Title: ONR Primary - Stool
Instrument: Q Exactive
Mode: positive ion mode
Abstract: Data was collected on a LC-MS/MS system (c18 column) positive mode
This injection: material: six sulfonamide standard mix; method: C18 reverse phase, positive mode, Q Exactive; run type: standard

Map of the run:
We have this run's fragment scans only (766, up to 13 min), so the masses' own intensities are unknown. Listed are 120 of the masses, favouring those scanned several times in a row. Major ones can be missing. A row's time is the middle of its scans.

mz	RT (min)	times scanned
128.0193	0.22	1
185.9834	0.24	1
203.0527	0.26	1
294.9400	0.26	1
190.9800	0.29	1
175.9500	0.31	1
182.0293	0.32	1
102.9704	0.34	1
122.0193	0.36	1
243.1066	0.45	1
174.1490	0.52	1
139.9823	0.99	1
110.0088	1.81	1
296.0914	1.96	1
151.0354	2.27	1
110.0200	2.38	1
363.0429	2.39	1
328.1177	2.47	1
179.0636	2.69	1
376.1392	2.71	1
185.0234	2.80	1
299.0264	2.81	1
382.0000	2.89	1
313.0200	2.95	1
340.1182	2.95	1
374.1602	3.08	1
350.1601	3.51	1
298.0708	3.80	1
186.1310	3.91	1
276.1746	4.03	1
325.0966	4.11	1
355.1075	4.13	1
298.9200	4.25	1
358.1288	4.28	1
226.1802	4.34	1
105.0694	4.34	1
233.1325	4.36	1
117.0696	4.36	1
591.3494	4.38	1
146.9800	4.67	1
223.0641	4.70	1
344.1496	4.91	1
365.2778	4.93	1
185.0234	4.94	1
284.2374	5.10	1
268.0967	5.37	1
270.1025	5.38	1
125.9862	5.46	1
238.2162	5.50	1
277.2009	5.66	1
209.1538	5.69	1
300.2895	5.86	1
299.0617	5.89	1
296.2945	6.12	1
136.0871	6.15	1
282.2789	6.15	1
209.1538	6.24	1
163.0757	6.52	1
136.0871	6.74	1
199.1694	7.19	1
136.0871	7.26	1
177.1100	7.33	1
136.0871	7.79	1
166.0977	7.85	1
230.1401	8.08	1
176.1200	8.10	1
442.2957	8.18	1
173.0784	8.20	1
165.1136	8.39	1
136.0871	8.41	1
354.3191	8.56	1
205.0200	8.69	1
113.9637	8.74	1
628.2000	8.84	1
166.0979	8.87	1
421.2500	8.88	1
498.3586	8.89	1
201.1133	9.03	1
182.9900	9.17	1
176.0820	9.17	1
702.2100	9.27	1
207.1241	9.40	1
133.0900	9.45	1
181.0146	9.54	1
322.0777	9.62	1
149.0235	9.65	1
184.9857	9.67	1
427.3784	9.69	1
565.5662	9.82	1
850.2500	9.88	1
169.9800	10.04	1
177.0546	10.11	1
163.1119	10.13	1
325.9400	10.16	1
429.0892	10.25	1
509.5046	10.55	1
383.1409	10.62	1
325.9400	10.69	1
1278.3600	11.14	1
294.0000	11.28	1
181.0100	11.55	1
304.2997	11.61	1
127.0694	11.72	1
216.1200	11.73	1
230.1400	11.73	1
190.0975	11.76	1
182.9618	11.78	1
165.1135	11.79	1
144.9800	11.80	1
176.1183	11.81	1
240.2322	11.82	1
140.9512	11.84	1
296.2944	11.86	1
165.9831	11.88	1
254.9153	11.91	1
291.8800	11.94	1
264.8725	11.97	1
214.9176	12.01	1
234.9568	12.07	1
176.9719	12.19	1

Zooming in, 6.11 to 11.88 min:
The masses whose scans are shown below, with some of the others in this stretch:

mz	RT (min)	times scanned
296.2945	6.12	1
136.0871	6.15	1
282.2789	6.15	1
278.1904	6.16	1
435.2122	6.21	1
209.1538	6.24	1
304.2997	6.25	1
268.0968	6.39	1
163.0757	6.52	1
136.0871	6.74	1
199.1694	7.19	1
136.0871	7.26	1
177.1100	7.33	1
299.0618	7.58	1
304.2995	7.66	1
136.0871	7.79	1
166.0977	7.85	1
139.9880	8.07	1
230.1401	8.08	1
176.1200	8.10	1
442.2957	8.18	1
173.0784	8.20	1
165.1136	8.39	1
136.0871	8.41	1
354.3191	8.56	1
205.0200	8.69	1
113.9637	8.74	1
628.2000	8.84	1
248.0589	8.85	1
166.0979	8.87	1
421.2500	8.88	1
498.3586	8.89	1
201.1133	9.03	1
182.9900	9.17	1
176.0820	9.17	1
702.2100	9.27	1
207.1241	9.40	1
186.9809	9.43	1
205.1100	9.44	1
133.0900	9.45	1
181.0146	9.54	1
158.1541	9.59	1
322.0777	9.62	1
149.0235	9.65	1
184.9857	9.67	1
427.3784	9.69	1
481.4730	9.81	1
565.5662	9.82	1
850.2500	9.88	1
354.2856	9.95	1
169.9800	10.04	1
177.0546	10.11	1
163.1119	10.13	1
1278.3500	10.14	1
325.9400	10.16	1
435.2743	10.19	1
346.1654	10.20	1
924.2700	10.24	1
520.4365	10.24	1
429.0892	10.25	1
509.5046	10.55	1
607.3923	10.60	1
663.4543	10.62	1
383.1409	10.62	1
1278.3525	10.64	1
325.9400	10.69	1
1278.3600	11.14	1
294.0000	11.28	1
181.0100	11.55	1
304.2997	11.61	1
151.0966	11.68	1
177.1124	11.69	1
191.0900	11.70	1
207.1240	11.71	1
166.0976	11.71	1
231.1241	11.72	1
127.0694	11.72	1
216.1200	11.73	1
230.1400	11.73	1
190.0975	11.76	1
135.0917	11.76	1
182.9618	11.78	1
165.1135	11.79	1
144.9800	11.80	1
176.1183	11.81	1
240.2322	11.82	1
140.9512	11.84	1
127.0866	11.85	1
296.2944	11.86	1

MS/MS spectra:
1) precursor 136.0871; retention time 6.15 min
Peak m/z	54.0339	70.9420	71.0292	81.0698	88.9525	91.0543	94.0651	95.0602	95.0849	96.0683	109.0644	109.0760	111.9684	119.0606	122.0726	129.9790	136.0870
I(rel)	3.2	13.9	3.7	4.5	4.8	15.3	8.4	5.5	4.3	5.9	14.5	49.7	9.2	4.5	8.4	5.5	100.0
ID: The ion is C7H10N3+. (p = 1.00).
Fragment ions: 136.0870 C7H10N3+ precursor; 119.0606 C7H7N2+ loss of NH3; 109.0760 C6H9N2+ loss of HCN; 109.0644 C5H7N3+•; 95.0602 C5H7N2+ loss of C2H3N; 94.0651 C6H8N+ loss of CH2N2; 81.0698 C6H9+ loss of CHN3; 54.0339 C3H4N+ loss of C4H6N2

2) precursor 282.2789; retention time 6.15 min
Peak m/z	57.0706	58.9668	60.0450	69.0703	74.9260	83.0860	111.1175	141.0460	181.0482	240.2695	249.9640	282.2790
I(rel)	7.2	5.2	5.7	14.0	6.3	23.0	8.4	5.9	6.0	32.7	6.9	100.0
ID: C18H36NO+; most likely C18H35NO as [M+H]+. No structure assigned. (p = 0.91).
Fragment ions: 282.2790 C18H36NO+ precursor; 240.2695 C16H34N+ loss of C2H2O; 111.1175 C8H15+ loss of C10H21NO; 83.0860 C6H11+ loss of C12H25NO; 69.0703 C5H9+; 60.0450 C2H6NO+; 57.0706 C4H9+

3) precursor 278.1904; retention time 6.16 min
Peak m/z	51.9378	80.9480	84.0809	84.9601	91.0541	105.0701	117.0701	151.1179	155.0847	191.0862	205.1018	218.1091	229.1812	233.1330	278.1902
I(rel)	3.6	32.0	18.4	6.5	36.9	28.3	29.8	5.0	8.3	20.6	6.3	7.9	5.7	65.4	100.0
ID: The ion is C20H24N+. (p = 1.00). Class: Dibenzocycloheptenes.
Fragment ions: 278.1902 C20H24N+ precursor; 233.1330 C18H17+ loss of C2H7N; 218.1091 C17H14+•; 205.1018 C16H13+ loss of C4H11N; 191.0862 C15H11+ loss of C5H13N; 155.0847 C12H11+ loss of C8H13N; 117.0701 C9H9+ loss of C11H15N; 105.0701 C8H9+ loss of C12H15N; 91.0541 C7H7+ loss of C13H17N; 84.0809 C5H10N+ loss of C15H14

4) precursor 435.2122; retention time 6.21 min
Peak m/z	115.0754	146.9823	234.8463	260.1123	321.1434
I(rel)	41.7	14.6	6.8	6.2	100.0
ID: C18H37NaO8P+; most likely C18H37O8P as [M+Na]+. No structure assigned. (p = 0.96). Class: Organic phosphoric acids and derivatives.
Chance of each structure for C18H37O8P [M+Na]+: bis(2-butoxyethyl) 2-(4-oxobutoxy)ethyl phosphate, CCCCOCCOP(=O)(OCCOCCCC)OCCOCCCC=O 0.11; CCCCOCCOP(=O)(OCCOCCCC)OCCOC(=O)CCC (in silico) 0.08; CCCCOCCOP(=O)(OCCOCCCC)OCCOC(=O)C(C)C (in silico) 0.03; none of these 0.78
Fragment ions: 321.1434 C12H27NaO6P+ loss of C6H10O2; 146.9823 C2H5NaO4P+; 115.0754 C6H11O2+

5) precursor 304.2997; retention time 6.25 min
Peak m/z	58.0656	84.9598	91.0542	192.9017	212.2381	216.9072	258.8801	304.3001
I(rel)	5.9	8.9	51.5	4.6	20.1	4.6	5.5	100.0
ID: [M]+ of C21H38N: Benzododecinium, CCCCCCCCCCCC[N+](C)(C)Cc1ccccc1, or an isomer much like it. (p = 0.94). Class: Benzene and substituted derivatives.
Fragment ions: 304.3001 C21H38N+ precursor; 212.2381 C14H30N+ loss of C7H8; 91.0542 C7H7+; 58.0656 C3H8N+

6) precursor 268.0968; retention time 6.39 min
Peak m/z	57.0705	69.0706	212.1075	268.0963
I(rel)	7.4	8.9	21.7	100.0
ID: The ion is C16H14NO3+. (p = 1.00).
Fragment ions: 268.0963 C16H14NO3+ precursor; 212.1075 C14H14NO+ loss of C2O2

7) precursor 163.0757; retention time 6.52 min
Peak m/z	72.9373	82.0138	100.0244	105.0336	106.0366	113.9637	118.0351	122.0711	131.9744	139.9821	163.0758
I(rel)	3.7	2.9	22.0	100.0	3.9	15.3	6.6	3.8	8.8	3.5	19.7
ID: The ion is C10H11O2+. (p = 0.94).
Fragment ions: 163.0758 C10H11O2+ precursor; 105.0336 C7H5O+ loss of C3H6O

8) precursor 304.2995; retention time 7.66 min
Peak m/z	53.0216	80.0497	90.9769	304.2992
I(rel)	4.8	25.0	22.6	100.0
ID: The ion is C21H38N+.

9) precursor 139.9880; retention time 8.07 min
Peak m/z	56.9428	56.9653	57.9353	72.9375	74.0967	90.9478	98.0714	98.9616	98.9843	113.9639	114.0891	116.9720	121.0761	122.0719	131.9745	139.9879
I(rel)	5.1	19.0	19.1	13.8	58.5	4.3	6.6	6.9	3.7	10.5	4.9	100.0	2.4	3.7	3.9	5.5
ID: Likely inorganic or metal-containing ion. A better scan would help confirm this. (p = 0.78)

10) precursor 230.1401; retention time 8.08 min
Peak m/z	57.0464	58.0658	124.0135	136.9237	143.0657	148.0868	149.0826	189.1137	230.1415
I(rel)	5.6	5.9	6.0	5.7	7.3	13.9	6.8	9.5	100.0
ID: The ion is C12H16N5+. A better scan would help confirm this. (p = 0.98).
Fragment ions: 230.1415 C12H16N5+ precursor; 189.1137 C10H13N4+ loss of C2H3N; 149.0826 C7H9N4+ loss of C5H7N; 148.0868 C8H10N3+ loss of C4H6N2; 58.0658 C3H8N+ loss of C9H8N4

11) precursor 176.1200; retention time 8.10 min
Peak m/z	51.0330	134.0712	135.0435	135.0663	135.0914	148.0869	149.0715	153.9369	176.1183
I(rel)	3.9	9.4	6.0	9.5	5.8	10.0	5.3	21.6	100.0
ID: C10H14N3+; most likely C10H13N3 as [M+H]+. No structure assigned.

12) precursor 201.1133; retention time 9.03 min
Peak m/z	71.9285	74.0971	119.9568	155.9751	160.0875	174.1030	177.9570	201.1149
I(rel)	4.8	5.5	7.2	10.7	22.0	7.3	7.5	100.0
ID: The ion is C11H13N4+. A better scan would help confirm this.

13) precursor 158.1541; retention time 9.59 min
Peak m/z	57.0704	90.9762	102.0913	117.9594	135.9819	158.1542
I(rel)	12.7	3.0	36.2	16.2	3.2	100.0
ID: C9H20NO+; most likely C9H19NO as [M+H]+. No structure assigned. (p = 0.90).
Fragment ions: 158.1542 C9H20NO+ precursor; 102.0913 C5H12NO+ loss of C4H8; 57.0704 C4H9+ loss of C5H11NO

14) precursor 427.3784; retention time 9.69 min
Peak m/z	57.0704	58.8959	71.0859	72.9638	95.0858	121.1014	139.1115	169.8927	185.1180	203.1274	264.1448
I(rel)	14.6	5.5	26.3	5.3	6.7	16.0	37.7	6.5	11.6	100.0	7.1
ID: C26H51O4+; most likely C26H50O4 as [M+H]+. No structure assigned. (p = 0.99).
Fragment ions: 203.1274 C10H19O4+; 185.1180 C10H17O3+; 139.1115 C9H15O+; 121.1014 C9H13+; 95.0858 C7H11+; 71.0859 C5H11+; 57.0704 C4H9+

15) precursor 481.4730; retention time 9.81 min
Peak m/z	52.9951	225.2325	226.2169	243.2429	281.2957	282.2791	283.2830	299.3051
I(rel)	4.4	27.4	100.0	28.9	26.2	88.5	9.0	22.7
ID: C30H61N2O2+; most likely C30H60N2O2 as [M+H]+. No structure assigned. (p = 0.96).
Chance of each structure for C30H60N2O2 [M+H]+: CCCCCCCCCCCCCCCC(=O)NCCNC(=O)CCCCCCCCCCC (in silico) 0.18; none of these 0.82
Fragment ions: 299.3051 C18H39N2O+ loss of C12H22O; 282.2791 C18H36NO+ loss of C12H25NO; 281.2957 C18H37N2+; 243.2429 C14H31N2O+; 226.2169 C14H28NO+; 225.2325 C14H29N2+

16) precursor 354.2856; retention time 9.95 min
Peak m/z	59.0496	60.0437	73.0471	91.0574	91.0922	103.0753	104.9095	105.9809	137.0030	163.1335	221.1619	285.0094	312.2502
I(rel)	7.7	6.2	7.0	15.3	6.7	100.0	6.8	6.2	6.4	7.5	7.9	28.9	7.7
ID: C17H40NO6+; most likely C17H36O6 as [M+NH4]+. No structure assigned. (p = 0.71).
Chance of each structure for C17H36O6 [M+NH4]+: CCCCOCCOCCOCOCCOCCOCCCC 0.21; CCCCCCOCCOCCOCCOCCOCCOC 0.07; none of these 0.72
Fragment ions: 163.1335 C8H19O3+ loss of C9H21NO3; 103.0753 C5H11O2+; 59.0496 C3H7O+

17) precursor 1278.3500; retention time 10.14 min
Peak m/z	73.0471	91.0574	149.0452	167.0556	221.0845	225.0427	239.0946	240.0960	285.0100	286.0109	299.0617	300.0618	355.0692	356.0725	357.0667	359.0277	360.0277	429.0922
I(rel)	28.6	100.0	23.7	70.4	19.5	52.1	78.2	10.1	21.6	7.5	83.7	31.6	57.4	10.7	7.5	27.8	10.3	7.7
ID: Likely siloxane background ion. (p = 0.95)

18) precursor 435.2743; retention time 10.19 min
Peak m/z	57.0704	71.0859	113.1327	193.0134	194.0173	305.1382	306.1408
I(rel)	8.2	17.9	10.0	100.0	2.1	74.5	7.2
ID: C25H39O6+; most likely C25H38O6 as [M+H]+. No structure assigned. (p = 0.98). Class: Benzene and substituted derivatives.
Chance of each structure for C25H38O6 [M+H]+: 2,5-bis(2-ethylhexoxycarbonyl)benzoic acid, CCCCC(CC)COC(=O)c1ccc(C(=O)OCC(CC)CCCC)c(C(=O)O)c1 0.10; 2,4-Di-(2-ethylhexyl) trimellitate, CCCCC(CC)COC(=O)c1ccc(C(=O)O)c(C(=O)OCC(CC)CCCC)c1 0.06; 3,4-bis(2-ethylhexoxycarbonyl)benzoic acid, CCCCC(CC)COC(=O)c1ccc(C(=O)O)cc1C(=O)OCC(CC)CCCC 0.06; 2,5-bis(octoxycarbonyl)benzoic acid, CCCCCCCCOC(=O)c1ccc(C(=O)OCCCCCCCC)c(C(=O)O)c1 0.04; none of these 0.74
Fragment ions: 305.1382 C17H21O5+ loss of C8H18O; 193.0134 C9H5O5+; 113.1327 C8H17+; 71.0859 C5H11+; 57.0704 C4H9+

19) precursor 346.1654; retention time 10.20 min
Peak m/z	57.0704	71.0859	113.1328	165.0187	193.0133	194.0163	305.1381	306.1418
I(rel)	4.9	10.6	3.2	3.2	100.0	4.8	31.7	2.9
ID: Level 4: C19H24NO5+.
Fragment ions: 305.1381 C17H21O5+ loss of C2H3N; 193.0133 C9H5O5+ loss of C10H19N; 71.0859 C5H11+; 57.0704 C4H9+

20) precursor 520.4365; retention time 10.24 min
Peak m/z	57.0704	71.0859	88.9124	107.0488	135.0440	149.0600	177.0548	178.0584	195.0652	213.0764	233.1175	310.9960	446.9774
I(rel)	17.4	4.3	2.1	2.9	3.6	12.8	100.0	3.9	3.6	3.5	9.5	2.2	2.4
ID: C32H58NO4+; most likely C32H54O4 as [M+NH4]+. No structure assigned. (p = 0.98).
Fragment ions: 233.1175 C14H17O3+; 177.0548 C10H9O3+; 149.0600 C9H9O2+; 71.0859 C5H11+; 57.0704 C4H9+

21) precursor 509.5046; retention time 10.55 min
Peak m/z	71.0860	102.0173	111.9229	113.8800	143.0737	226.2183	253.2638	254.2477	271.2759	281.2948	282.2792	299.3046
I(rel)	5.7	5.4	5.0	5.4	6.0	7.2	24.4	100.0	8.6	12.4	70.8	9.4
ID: C32H65N2O2+; most likely C32H64N2O2 as [M+H]+. No structure assigned. (p = 0.91). Class: Fatty Acyls.
Chance of each structure for C32H64N2O2 [M+H]+: N-[2-(tetradecanoylamino)ethyl]hexadecanamide, CCCCCCCCCCCCCCCC(=O)NCCNC(=O)CCCCCCCCCCCCC 0.50; none of these 0.50
Fragment ions: 299.3046 C18H39N2O+; 282.2792 C18H36NO+; 281.2948 C18H37N2+; 271.2759 C16H35N2O+; 254.2477 C16H32NO+; 253.2638 C16H33N2+; 71.0860 C5H11+

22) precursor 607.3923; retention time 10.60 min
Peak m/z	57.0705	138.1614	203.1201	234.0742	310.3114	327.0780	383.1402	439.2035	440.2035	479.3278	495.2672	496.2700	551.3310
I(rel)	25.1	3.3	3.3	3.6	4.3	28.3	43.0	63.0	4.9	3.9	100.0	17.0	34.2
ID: C38H56O4P+; most likely C38H55O4P as [M+H]+. No structure assigned. (p = 0.96). Class: Organic phosphoric acids and derivatives.
Chance of each structure for C38H55O4P [M+H]+: CC(C)(C)c1ccc(OP(=O)(Oc2ccc(C(C)(C)C)cc2C(C)(C)C)Oc2ccc(C(C)(C)C)cc2C(C)(C)C)cc1 (in silico) 0.15; (2-tert-butylphenyl) bis(2,4-ditert-butylphenyl) phosphate, CC(C)(C)c1ccc(OP(=O)(Oc2ccccc2C(C)(C)C)Oc2ccc(C(C)(C)C)cc2C(C)(C)C)c(C(C)(C)C)c1 0.14; none of these 0.71
Fragment ions: 551.3310 C34H48O4P+ loss of C4H8; 495.2672 C30H40O4P+ loss of C8H16; 439.2035 C26H32O4P+ loss of C12H24; 383.1402 C22H24O4P+; 327.0780 C18H16O4P+; 57.0705 C4H9+

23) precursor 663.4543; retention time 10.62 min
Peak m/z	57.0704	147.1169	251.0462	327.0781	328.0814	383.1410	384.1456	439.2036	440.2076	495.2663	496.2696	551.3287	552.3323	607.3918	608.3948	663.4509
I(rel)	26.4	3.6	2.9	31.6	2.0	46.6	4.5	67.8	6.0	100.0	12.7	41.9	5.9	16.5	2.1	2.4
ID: The ion is C42H64O4P+. (p = 0.95). Class: Organic phosphoric acids and derivatives.
Fragment ions: 663.4509 C42H64O4P+ precursor; 607.3918 C38H56O4P+ loss of C4H8; 551.3287 C34H48O4P+ loss of C8H16; 495.2663 C30H40O4P+ loss of C12H24; 439.2036 C26H32O4P+; 383.1410 C22H24O4P+; 327.0781 C18H16O4P+; 57.0704 C4H9+

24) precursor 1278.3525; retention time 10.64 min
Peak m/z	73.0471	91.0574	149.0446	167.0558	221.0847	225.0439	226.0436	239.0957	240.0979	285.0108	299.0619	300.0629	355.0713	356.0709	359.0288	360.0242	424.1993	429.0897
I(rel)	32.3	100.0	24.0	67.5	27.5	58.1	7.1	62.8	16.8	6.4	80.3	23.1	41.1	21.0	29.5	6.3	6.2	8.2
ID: Likely siloxane background ion. (p = 0.95)

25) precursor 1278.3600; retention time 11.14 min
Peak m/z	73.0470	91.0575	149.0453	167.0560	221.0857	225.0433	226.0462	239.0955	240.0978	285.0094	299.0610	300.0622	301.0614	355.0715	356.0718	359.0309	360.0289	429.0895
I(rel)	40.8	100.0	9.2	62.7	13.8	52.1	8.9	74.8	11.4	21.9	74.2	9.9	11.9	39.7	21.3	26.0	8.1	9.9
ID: Likely siloxane background ion. (p = 0.95)

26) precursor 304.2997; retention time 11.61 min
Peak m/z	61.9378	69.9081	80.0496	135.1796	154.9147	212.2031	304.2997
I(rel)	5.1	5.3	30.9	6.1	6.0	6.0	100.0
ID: The ion is C21H38N+. (p = 1.00). Class: Pyridines and derivatives.
Fragment ions: 304.2997 C21H38N+ precursor; 80.0496 C5H6N+

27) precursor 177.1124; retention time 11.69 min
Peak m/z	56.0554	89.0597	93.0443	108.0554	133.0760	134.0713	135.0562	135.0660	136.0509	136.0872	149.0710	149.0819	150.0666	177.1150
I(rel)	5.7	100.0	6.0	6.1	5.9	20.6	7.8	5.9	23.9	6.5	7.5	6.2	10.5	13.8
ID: The ion is C8H17O4+. (p = 0.97).
Fragment ions: 149.0819 C6H13O4+ loss of C2H4; 135.0660 C5H11O4+ loss of C3H6; 89.0597 C4H9O2+ loss of C4H8O2

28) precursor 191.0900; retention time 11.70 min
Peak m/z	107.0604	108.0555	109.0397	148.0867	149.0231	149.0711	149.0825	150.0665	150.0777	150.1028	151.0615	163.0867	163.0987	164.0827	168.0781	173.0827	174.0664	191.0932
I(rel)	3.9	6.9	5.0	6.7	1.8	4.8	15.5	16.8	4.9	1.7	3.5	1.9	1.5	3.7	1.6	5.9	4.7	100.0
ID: The ion is C9H11N4O+. (p = 0.91).
Fragment ions: 191.0932 C9H11N4O+ precursor; 174.0664 C9H8N3O+ loss of NH3; 173.0827 C9H9N4+ loss of H2O; 164.0827 C8H10N3O+ loss of HCN; 163.0987 C8H11N4+ loss of CO; 151.0615 C6H7N4O+ loss of C3H4; 150.0665 C7H8N3O+ loss of C2H3N; 149.0825 C7H9N4+ loss of C2H2O; 149.0711 C8H9N2O+ loss of CH2N2; 148.0867 C8H10N3+ loss of HNCO; 109.0397 C5H5N2O+ loss of C4H6N2; 108.0555 C5H6N3+ loss of C4H5NO; 107.0604 C6H7N2+ loss of C3H4N2O

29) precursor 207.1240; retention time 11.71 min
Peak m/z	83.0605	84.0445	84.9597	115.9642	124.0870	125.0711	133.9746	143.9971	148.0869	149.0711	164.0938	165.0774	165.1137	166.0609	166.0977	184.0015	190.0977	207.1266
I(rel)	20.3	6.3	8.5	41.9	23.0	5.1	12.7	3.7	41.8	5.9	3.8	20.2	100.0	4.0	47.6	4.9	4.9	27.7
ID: The ion is C10H15N4O+. (p = 0.95).
Fragment ions: 207.1266 C10H15N4O+ precursor; 190.0977 C10H12N3O+ loss of NH3; 166.0977 C8H12N3O+ loss of C2H3N; 165.1137 C8H13N4+ loss of C2H2O; 165.0774 C7H9N4O+ loss of C3H6; 149.0711 C8H9N2O+ loss of C2H6N2; 148.0869 C8H10N3+ loss of C2H5NO; 125.0711 C6H9N2O+ loss of C4H6N2; 124.0870 C6H10N3+ loss of C4H5NO; 84.0445 C4H6NO+ loss of C6H9N3; 83.0605 C4H7N2+ loss of C6H8N2O

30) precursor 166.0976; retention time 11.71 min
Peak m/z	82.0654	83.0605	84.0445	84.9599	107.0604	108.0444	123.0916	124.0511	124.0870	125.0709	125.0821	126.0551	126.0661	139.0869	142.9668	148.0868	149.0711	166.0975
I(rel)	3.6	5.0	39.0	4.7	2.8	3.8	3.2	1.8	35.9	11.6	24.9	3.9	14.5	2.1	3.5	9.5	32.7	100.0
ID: The ion is C8H12N3O+. (p = 1.00).
Fragment ions: 166.0975 C8H12N3O+ precursor; 149.0711 C8H9N2O+ loss of NH3; 148.0868 C8H10N3+ loss of H2O; 139.0869 C7H11N2O+ loss of HCN; 126.0661 C5H8N3O+ loss of C3H4; 125.0709 C6H9N2O+ loss of C2H3N; 124.0870 C6H10N3+ loss of C2H2O; 124.0511 C5H6N3O+ loss of C3H6; 123.0916 C7H11N2+ loss of HNCO; 108.0444 C6H6NO+ loss of C2H6N2; 107.0604 C6H7N2+ loss of C2H5NO; 84.0445 C4H6NO+ loss of C4H6N2; 83.0605 C4H7N2+ loss of C4H5NO; 82.0654 C5H8N+ loss of C3H4N2O

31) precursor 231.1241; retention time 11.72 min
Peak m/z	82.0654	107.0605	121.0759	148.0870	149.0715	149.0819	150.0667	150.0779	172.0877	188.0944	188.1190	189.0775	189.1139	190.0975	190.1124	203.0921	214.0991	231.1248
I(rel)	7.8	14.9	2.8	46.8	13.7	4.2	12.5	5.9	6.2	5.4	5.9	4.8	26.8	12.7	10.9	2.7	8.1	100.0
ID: C12H15N4O+; most likely C12H14N4O as [M+H]+. No structure assigned. (p = 0.74).
Fragment ions: 231.1248 C12H15N4O+ precursor; 203.0921 C10H11N4O+ loss of C2H4; 190.0975 C10H12N3O+ loss of C2H3N; 189.1139 C10H13N4+ loss of C2H2O; 189.0775 C9H9N4O+ loss of C3H6; 188.1190 C11H14N3+ loss of HNCO; 188.0944 C11H12N2O+•; 172.0877 C10H10N3+ loss of C2H5NO; 150.0779 C8H10N2O+•; 150.0667 C7H8N3O+ loss of C5H7N; 149.0819 C7H9N4+ loss of C5H6O; 149.0715 C8H9N2O+ loss of C4H6N2; 148.0870 C8H10N3+ loss of C4H5NO; 121.0759 C7H9N2+ loss of C5H6N2O; 107.0605 C6H7N2+ loss of C6H8N2O; 82.0654 C5H8N+ loss of C7H7N3O

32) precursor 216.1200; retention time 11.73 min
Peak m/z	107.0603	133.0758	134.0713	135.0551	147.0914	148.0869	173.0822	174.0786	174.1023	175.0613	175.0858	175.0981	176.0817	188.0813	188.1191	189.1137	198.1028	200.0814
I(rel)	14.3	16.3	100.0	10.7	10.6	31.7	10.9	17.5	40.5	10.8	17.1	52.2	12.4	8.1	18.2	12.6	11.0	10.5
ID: Unassigned.

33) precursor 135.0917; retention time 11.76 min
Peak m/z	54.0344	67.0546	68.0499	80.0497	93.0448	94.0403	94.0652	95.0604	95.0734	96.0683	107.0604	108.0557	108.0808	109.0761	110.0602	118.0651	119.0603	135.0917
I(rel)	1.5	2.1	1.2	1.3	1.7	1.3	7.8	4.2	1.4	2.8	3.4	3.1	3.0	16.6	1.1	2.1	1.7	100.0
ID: The ion is C8H11N2+. (p = 1.00).
Fragment ions: 135.0917 C8H11N2+ precursor; 119.0603 C7H7N2+ loss of CH4; 118.0651 C8H8N+ loss of NH3; 109.0761 C6H9N2+ loss of C2H2; 108.0808 C7H10N+ loss of HCN; 107.0604 C6H7N2+ loss of C2H4; 95.0604 C5H7N2+ loss of C3H4; 94.0652 C6H8N+ loss of C2H3N; 93.0448 C5H5N2+ loss of C3H6; 80.0497 C5H6N+ loss of C3H5N; 68.0499 C4H6N+ loss of C4H5N; 67.0546 C5H7+ loss of C3H4N2; 54.0344 C3H4N+ loss of C5H7N

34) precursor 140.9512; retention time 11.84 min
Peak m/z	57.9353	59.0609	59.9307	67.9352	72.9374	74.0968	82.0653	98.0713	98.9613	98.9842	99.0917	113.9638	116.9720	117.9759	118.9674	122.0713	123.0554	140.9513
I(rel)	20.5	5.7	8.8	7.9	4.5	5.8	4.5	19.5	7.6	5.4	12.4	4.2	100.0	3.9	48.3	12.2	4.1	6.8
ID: Likely inorganic or metal-containing ion. A better scan would help confirm this. (p = 0.78)

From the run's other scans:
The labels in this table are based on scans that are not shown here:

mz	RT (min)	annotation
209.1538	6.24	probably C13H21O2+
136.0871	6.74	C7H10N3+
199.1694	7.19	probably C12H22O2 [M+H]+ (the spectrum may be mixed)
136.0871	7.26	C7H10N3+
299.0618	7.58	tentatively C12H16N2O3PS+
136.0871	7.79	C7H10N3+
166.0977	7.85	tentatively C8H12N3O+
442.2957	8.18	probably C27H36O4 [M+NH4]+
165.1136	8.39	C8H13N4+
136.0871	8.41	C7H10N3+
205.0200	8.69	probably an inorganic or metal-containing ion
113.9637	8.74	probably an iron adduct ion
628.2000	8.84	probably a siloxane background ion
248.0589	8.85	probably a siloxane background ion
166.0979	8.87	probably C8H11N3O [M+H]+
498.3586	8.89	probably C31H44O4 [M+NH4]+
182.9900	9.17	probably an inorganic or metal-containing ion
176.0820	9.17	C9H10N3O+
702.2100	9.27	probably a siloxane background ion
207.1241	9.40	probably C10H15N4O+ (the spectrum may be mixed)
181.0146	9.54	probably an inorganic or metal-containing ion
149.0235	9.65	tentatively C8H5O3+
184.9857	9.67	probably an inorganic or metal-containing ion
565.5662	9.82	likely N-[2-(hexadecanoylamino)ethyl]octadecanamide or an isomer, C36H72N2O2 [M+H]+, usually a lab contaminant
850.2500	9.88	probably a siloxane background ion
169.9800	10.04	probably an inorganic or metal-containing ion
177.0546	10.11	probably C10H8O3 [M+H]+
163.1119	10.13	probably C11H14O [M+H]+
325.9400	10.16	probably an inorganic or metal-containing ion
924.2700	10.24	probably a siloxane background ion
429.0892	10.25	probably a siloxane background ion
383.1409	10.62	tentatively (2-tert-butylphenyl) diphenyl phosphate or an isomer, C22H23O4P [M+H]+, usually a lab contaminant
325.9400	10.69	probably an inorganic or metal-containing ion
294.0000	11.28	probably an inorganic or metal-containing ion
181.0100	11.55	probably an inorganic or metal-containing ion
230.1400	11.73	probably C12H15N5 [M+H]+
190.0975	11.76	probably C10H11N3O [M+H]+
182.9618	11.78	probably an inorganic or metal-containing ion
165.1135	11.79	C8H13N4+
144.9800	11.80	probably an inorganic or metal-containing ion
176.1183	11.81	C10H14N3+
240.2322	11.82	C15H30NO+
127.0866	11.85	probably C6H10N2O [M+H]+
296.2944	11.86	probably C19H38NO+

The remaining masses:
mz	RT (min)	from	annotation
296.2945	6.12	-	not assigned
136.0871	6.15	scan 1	C7H10N3+
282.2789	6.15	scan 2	probably C18H35NO [M+H]+
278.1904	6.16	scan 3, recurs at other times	C20H24N+ (perhaps background, or a peak's tail)
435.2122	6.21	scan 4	probably C18H37O8P [M+Na]+
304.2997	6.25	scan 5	Benzododecinium or an isomer, C21H38N [M]+, usually a lab contaminant
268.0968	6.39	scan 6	C16H14NO3+
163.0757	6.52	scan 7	C10H11O2+
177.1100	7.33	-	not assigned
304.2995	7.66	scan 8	probably C21H38N+
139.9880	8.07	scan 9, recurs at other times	probably an inorganic or metal-containing ion (perhaps background, or a peak's tail)
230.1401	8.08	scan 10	probably C12H16N5+
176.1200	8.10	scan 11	probably C10H13N3 [M+H]+
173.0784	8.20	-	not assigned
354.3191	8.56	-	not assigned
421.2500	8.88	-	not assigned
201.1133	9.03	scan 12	probably C11H13N4+
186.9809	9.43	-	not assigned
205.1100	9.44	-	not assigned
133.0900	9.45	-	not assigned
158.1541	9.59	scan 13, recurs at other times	probably C9H19NO [M+H]+ (perhaps background, or a peak's tail)
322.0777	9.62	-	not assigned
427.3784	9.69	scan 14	probably C26H50O4 [M+H]+
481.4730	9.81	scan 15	probably C30H60N2O2 [M+H]+
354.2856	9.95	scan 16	probably C17H36O6 [M+NH4]+
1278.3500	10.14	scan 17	probably a siloxane background ion
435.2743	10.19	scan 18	probably C25H38O6 [M+H]+
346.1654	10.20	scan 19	C19H24NO5+
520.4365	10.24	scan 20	probably C32H54O4 [M+NH4]+
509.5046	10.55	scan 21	probably C32H64N2O2 [M+H]+
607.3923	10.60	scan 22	probably C38H55O4P [M+H]+
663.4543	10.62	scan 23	C42H64O4P+
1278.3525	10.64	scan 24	probably a siloxane background ion
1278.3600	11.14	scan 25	probably a siloxane background ion
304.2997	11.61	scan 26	C21H38N+
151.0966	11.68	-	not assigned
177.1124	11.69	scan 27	C8H17O4+
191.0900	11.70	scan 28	C9H11N4O+
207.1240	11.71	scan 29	C10H15N4O+
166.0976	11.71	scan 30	C8H12N3O+
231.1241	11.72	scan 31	probably C12H14N4O [M+H]+
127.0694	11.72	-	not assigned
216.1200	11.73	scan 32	not assigned
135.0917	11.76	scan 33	C8H11N2+
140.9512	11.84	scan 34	probably an inorganic or metal-containing ion